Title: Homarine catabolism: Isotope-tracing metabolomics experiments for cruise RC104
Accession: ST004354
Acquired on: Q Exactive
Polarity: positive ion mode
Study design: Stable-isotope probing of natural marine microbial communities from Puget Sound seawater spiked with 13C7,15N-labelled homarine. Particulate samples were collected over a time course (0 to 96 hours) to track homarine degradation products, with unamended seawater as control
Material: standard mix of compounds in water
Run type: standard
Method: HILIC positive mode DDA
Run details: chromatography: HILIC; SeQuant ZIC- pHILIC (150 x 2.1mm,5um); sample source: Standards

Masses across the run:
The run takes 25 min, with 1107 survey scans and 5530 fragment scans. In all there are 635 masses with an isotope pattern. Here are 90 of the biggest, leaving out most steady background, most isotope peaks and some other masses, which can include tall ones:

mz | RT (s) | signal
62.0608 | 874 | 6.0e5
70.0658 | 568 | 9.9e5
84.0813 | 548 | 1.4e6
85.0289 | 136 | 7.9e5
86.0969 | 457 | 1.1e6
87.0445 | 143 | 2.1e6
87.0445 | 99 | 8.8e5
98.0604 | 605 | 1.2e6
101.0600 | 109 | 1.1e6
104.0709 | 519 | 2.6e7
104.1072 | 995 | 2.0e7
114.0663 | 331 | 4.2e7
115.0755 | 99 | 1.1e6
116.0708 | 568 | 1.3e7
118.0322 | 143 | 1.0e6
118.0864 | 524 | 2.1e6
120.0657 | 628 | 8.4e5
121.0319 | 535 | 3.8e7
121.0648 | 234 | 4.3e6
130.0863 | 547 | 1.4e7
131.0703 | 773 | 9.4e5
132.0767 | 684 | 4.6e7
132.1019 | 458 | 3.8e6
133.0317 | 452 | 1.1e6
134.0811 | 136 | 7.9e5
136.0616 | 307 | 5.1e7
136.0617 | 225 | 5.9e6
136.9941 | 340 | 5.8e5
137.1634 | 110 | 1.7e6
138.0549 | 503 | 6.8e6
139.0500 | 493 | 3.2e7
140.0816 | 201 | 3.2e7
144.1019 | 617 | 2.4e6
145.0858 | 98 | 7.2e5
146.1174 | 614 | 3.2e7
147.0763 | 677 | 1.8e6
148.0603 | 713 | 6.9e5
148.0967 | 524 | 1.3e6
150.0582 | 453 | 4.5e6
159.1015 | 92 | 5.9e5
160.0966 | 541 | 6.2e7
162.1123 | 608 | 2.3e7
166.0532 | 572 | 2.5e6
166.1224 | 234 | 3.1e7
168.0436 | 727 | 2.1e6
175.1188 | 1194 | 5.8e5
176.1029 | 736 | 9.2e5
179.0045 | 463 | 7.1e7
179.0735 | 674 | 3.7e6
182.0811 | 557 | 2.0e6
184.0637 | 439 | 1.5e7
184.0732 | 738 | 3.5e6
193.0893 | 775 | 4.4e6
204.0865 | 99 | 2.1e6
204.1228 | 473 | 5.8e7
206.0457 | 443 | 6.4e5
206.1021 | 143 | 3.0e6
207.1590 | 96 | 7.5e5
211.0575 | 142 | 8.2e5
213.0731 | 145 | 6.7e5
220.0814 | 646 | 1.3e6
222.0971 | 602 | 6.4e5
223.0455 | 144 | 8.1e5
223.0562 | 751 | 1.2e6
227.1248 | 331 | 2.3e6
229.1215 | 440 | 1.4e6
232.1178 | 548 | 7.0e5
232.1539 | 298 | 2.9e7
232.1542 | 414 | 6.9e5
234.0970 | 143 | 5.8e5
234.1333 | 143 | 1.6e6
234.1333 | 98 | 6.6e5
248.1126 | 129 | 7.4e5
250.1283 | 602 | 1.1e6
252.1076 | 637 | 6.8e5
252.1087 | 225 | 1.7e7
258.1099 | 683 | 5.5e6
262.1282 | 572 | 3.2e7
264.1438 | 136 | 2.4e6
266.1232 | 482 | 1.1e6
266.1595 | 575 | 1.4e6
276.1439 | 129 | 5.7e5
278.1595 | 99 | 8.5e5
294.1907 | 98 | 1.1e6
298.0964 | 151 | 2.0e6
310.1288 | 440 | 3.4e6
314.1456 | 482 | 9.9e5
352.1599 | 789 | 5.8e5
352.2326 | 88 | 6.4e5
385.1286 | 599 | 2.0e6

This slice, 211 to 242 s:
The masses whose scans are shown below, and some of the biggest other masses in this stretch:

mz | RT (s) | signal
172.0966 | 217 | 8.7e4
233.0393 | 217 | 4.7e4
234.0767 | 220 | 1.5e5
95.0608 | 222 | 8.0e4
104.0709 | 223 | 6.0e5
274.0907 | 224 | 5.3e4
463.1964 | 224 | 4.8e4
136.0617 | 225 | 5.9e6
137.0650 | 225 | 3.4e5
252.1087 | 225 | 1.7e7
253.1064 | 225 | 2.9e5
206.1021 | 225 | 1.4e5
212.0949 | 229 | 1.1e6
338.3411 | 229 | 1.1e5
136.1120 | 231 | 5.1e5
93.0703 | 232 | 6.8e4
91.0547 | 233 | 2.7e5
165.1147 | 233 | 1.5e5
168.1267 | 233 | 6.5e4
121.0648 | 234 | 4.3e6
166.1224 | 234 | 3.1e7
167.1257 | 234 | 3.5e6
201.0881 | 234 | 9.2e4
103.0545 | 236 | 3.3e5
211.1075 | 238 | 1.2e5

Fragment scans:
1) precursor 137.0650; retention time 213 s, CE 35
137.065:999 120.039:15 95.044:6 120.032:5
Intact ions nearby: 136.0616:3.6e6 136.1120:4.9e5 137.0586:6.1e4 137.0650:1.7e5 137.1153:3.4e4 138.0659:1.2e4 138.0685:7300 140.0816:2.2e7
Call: Composition C5H6N5+; not identified further. The selected precursor is its M+1 isotope peak.

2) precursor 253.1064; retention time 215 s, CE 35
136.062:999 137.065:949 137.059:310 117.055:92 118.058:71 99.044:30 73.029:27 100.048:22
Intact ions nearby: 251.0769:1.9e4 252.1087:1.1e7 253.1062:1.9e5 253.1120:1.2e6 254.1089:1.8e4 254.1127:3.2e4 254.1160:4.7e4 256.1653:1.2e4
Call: Small ions: 117.055 C5H9O3+. No formula scored well. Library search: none. The spectrum may be mixed.

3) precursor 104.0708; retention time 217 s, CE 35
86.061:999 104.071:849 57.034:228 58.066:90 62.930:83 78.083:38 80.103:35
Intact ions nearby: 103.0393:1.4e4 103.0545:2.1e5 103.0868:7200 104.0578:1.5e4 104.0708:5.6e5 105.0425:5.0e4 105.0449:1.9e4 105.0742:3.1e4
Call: Likely 3-aminoisobutanoic acid, CC(CN)C(=O)O (C4H9NO2, [M+H]+).
Peak formulas, by exact mass:
- m/z 57.034 C3H5O+ (CH5NO lost)
- m/z 58.066 C3H8N+ (CH2O2 lost)
- m/z 86.061 C4H8NO+ (H2O lost)
- m/z 104.071 precursor
Ranked candidates for C4H9NO2 [M+H]+:
- 3-aminoisobutanoic acid, CC(CN)C(=O)O: 80%
- other: 20%

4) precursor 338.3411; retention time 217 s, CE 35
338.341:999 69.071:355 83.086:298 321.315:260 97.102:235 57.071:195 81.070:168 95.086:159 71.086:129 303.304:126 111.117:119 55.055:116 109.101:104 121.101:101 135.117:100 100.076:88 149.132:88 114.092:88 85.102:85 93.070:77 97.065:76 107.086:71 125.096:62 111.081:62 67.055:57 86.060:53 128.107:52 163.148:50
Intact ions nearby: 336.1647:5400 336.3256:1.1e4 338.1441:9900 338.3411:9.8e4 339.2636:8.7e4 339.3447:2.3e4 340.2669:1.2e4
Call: Ion C22H44NO+, likely [M+H]+ of C22H43NO; structure open. Likely class: Fatty Acyls.
Peak formulas, by exact mass:
- m/z 55.055 C4H7+
- m/z 57.071 C4H9+
- m/z 67.055 C5H7+
- m/z 69.071 C5H9+
- m/z 71.086 C5H11+
- m/z 81.070 C6H9+
- m/z 83.086 C6H11+
- m/z 85.102 C6H13+
- m/z 86.060 C4H8NO+
- m/z 93.070 C7H9+
- m/z 95.086 C7H11+
- m/z 97.065 C6H9O+
- m/z 97.102 C7H13+
- m/z 100.076 C5H10NO+
- m/z 107.086 C8H11+
- m/z 109.101 C8H13+
- m/z 111.081 C7H11O+
- m/z 111.117 C8H15+
- m/z 114.092 C6H12NO+
- m/z 121.101 C9H13+
- m/z 125.096 C8H13O+
- m/z 128.107 C7H14NO+
- m/z 135.117 C10H15+
- m/z 149.132 C11H17+
- m/z 163.148 C12H19+
- m/z 338.341 precursor

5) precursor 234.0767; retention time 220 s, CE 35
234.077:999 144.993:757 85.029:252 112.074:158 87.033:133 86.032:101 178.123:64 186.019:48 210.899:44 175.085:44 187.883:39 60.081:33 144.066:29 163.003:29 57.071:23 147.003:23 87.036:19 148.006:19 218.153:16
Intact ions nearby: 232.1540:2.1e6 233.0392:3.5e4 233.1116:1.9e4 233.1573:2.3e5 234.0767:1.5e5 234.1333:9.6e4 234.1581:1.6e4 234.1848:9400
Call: [M+Na]+ of C7H17NO4S; best candidate, uncertain: C[N+](C)(CCO)CCCS(=O)(=O)[O-]. Likely class: Organic sulfonic acids and derivatives.
Peak formulas, by exact mass:
- m/z 60.081 C3H10N+
- m/z 85.029 C4H5O2+
- m/z 112.074 C4H11NNaO+
- m/z 144.993 C3H6NaO3S+ (C4H11NO lost)
- m/z 234.077 precursor
Ranked candidates for C7H17NO4S [M+Na]+:
- C[N+](C)(CCO)CCCS(=O)(=O)[O-]: 51%
- other: 49%

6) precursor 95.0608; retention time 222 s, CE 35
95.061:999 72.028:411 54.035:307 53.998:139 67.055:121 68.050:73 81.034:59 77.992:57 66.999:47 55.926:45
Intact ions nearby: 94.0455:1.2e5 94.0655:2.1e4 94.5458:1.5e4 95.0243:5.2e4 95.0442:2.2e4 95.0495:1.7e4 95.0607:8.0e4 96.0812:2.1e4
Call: Small ions: 68.050 C4H6N+, 67.055 C5H7+. No formula scored well. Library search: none. The spectrum may be mixed.

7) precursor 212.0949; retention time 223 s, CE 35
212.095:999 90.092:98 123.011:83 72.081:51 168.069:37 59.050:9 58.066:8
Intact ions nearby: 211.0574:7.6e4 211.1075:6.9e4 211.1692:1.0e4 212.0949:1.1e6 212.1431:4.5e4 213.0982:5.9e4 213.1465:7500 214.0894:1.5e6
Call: Composition C7H18NO4S+; not identified further. Likely class: Organic sulfonic acids and derivatives.
Peak formulas, by exact mass:
- m/z 58.066 C3H8N+
- m/z 59.050 C3H7O+
- m/z 72.081 C4H10N+
- m/z 90.092 C4H12NO+
- m/z 123.011 C3H7O3S+ (C4H11NO lost)
- m/z 168.069 C5H14NO3S+ (C2H4O lost)
- m/z 212.095 precursor

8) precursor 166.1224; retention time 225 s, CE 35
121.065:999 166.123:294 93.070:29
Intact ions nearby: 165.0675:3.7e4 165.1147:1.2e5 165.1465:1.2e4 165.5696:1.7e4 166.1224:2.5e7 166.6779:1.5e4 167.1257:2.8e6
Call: Composition C10H16NO+; not identified further.
Peak formulas, by exact mass:
- m/z 121.065 C8H9O+ (C2H7N lost)
- m/z 166.123 precursor

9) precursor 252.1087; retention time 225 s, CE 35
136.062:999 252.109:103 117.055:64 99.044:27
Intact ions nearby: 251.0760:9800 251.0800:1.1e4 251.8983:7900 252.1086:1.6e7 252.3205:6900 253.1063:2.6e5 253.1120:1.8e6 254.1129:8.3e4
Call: Putatively Deoxyadenosine (C10H13N5O3, [M+H]+): Nc1ncnc2c1ncn2C1CC(O)C(CO)O1. Class: Purine nucleosides.
Peak formulas, by exact mass:
- m/z 99.044 C5H7O2+
- m/z 117.055 C5H9O3+ (piece *C1CC(O)C(CO)O1)
- m/z 136.062 C5H6N5+ protonated adenine
- m/z 252.109 precursor

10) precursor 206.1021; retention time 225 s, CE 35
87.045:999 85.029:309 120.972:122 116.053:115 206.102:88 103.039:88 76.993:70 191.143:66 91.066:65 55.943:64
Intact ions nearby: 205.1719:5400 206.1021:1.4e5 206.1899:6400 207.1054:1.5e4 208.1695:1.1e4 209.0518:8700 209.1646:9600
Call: Composition C8H16NO5+; not identified further.
Peak formulas, by exact mass:
- m/z 85.029 C4H5O2+
- m/z 87.045 C4H7O2+
- m/z 103.039 C4H7O3+
- m/z 206.102 precursor
Ranked candidates for C8H12O5 [M+NH4]+:
- 4-(3-oxobutanoyloxy)butanoic acid, CC(=O)CC(=O)OCCCC(=O)O (in silico): 7%
- 1,4-dioxan-2-yl 3-oxobutanoate, CC(=O)CC(=O)OC1COCCO1: 3%
- other: 90%

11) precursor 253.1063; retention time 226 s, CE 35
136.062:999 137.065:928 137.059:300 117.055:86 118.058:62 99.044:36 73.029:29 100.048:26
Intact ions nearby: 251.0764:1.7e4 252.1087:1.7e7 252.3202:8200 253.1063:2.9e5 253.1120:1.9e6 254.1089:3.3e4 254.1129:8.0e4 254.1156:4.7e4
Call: Small ions: 136.062 C5H6N5+, 117.055 C5H9O3+. No formula scored well. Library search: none. The spectrum may be mixed.

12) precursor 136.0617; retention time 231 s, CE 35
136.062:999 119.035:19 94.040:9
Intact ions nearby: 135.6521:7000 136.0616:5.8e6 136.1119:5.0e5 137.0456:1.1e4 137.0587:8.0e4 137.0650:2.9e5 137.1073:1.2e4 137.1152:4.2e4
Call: Appears at about the same time as scan 9, whose fragments include this mass, so it may be a piece broken off in the ion source. Going by this scan only: Composition C5H6N5+; not identified further.
Peak formulas, by exact mass:
- m/z 94.040 C4H4N3+ (CH2N2 lost)
- m/z 119.035 C5H3N4+ (NH3 lost)
- m/z 136.062 precursor

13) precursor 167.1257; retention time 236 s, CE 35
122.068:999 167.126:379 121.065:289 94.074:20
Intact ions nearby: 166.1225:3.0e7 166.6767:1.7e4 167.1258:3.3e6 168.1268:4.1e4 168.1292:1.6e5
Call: Composition C10H16NO+; not identified further. The selected precursor is its M+1 isotope peak.

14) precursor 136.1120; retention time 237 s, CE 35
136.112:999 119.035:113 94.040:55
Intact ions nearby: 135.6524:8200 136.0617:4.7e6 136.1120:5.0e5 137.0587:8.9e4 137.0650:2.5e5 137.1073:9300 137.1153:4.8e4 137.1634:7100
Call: Ion formula probably C9H14N+. The spectrum may be mixed.

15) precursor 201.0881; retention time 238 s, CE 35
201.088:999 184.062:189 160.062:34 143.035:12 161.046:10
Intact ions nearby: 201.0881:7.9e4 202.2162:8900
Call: Ion C9H9N6+, likely [M+H]+ of C9H8N6; structure open.
Peak formulas, by exact mass:
- m/z 160.062 C7H6N5+ (C2H3N lost)
- m/z 184.062 C9H6N5+ (NH3 lost)
- m/z 201.088 precursor
Ranked candidates for C9H8N6 [M+H]+:
- CC1=Nc2nc(=N)nc3cccc(n23)N1: 6%
- 7-(1H-imidazol-2-yl)-1H-imidazo[4,5-b]pyridin-5-amine, Nc1cc(-c2ncc[nH]2)c2[nH]cnc2n1: 4%
- other: 90%

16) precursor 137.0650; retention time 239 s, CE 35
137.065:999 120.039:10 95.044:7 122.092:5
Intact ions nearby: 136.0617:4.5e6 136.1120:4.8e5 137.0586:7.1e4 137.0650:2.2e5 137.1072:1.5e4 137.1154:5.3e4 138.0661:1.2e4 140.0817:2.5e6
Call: Composition C5H6N5+; not identified further. The selected precursor is its M+1 isotope peak.

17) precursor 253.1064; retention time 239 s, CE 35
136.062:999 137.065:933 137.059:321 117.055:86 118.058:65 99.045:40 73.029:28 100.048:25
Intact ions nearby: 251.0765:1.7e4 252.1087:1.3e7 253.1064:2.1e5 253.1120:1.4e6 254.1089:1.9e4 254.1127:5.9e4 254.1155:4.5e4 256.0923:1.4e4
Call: Small ions: 136.062 C5H6N5+, 117.055 C5H9O3+. No formula scored well. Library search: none. The spectrum may be mixed.

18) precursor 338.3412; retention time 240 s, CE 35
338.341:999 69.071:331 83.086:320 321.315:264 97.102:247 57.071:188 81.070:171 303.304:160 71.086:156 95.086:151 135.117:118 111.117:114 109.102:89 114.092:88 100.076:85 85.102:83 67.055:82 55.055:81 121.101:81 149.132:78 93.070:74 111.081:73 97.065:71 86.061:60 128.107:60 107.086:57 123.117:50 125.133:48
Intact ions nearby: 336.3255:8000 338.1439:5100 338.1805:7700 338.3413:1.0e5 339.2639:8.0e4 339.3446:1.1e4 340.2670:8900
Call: Ion C22H44NO+, likely [M+H]+ of C22H43NO; structure open.
Peak formulas, by exact mass:
- m/z 55.055 C4H7+
- m/z 57.071 C4H9+
- m/z 67.055 C5H7+
- m/z 69.071 C5H9+
- m/z 71.086 C5H11+
- m/z 81.070 C6H9+
- m/z 83.086 C6H11+
- m/z 85.102 C6H13+
- m/z 86.061 C4H8NO+
- m/z 93.070 C7H9+
- m/z 95.086 C7H11+
- m/z 97.065 C6H9O+
- m/z 97.102 C7H13+
- m/z 100.076 C5H10NO+
- m/z 107.086 C8H11+
- m/z 109.102 C8H13+
- m/z 111.081 C7H11O+
- m/z 111.117 C8H15+
- m/z 114.092 C6H12NO+
- m/z 121.101 C9H13+
- m/z 123.117 C9H15+
- m/z 125.133 C9H17+
- m/z 128.107 C7H14NO+
- m/z 135.117 C10H15+
- m/z 149.132 C11H17+
- m/z 338.341 precursor

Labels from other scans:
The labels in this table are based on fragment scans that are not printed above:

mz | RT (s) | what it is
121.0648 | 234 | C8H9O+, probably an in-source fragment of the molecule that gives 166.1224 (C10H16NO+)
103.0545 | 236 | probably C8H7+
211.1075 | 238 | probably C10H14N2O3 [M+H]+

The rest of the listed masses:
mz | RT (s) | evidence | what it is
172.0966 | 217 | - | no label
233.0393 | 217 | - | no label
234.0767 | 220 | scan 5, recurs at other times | tentatively C[N+](C)(CCO)CCCS(=O)(=O)[O-], C7H17NO4S [M+Na]+, usually a lab contaminant (perhaps background, or a peak's tail)
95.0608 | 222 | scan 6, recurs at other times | no label (perhaps background, or a peak's tail)
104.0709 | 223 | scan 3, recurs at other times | likely 3-aminoisobutanoic acid, C4H9NO2 [M+H]+ (perhaps background, or a peak's tail)
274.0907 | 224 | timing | probably [M+Na]+ of the molecule that gives 252.1087 (putatively Deoxyadenosine)
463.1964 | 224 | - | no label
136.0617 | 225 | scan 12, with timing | C5H6N5+, probably an in-source fragment of the molecule that gives 252.1087 (putatively Deoxyadenosine)
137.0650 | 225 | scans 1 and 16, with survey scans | probably an isotope peak of 136.0617
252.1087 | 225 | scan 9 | putatively Deoxyadenosine, C10H13N5O3 [M+H]+
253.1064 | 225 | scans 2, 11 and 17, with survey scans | probably an isotope peak of 252.1087
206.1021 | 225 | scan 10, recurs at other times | C8H16NO5+ (perhaps background, or a peak's tail)
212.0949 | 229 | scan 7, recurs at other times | C7H18NO4S+ (perhaps background, or a peak's tail)
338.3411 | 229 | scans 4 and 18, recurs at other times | probably C22H43NO [M+H]+ (perhaps background, or a peak's tail)
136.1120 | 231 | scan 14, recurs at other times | tentatively C9H14N+ (the spectrum may be mixed) (perhaps background, or a peak's tail)
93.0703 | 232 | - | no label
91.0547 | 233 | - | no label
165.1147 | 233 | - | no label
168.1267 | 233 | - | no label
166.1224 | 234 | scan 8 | C10H16NO+
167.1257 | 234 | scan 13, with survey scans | probably an isotope peak of 166.1224
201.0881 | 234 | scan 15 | probably C9H8N6 [M+H]+

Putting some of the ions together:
- At 225 s, 3 masses probably come from one molecule, putatively Deoxyadenosine (C10H13N5O3): 252.1087 [M+H]+, 274.0907 [M+Na]+ and 136.0617 fragment.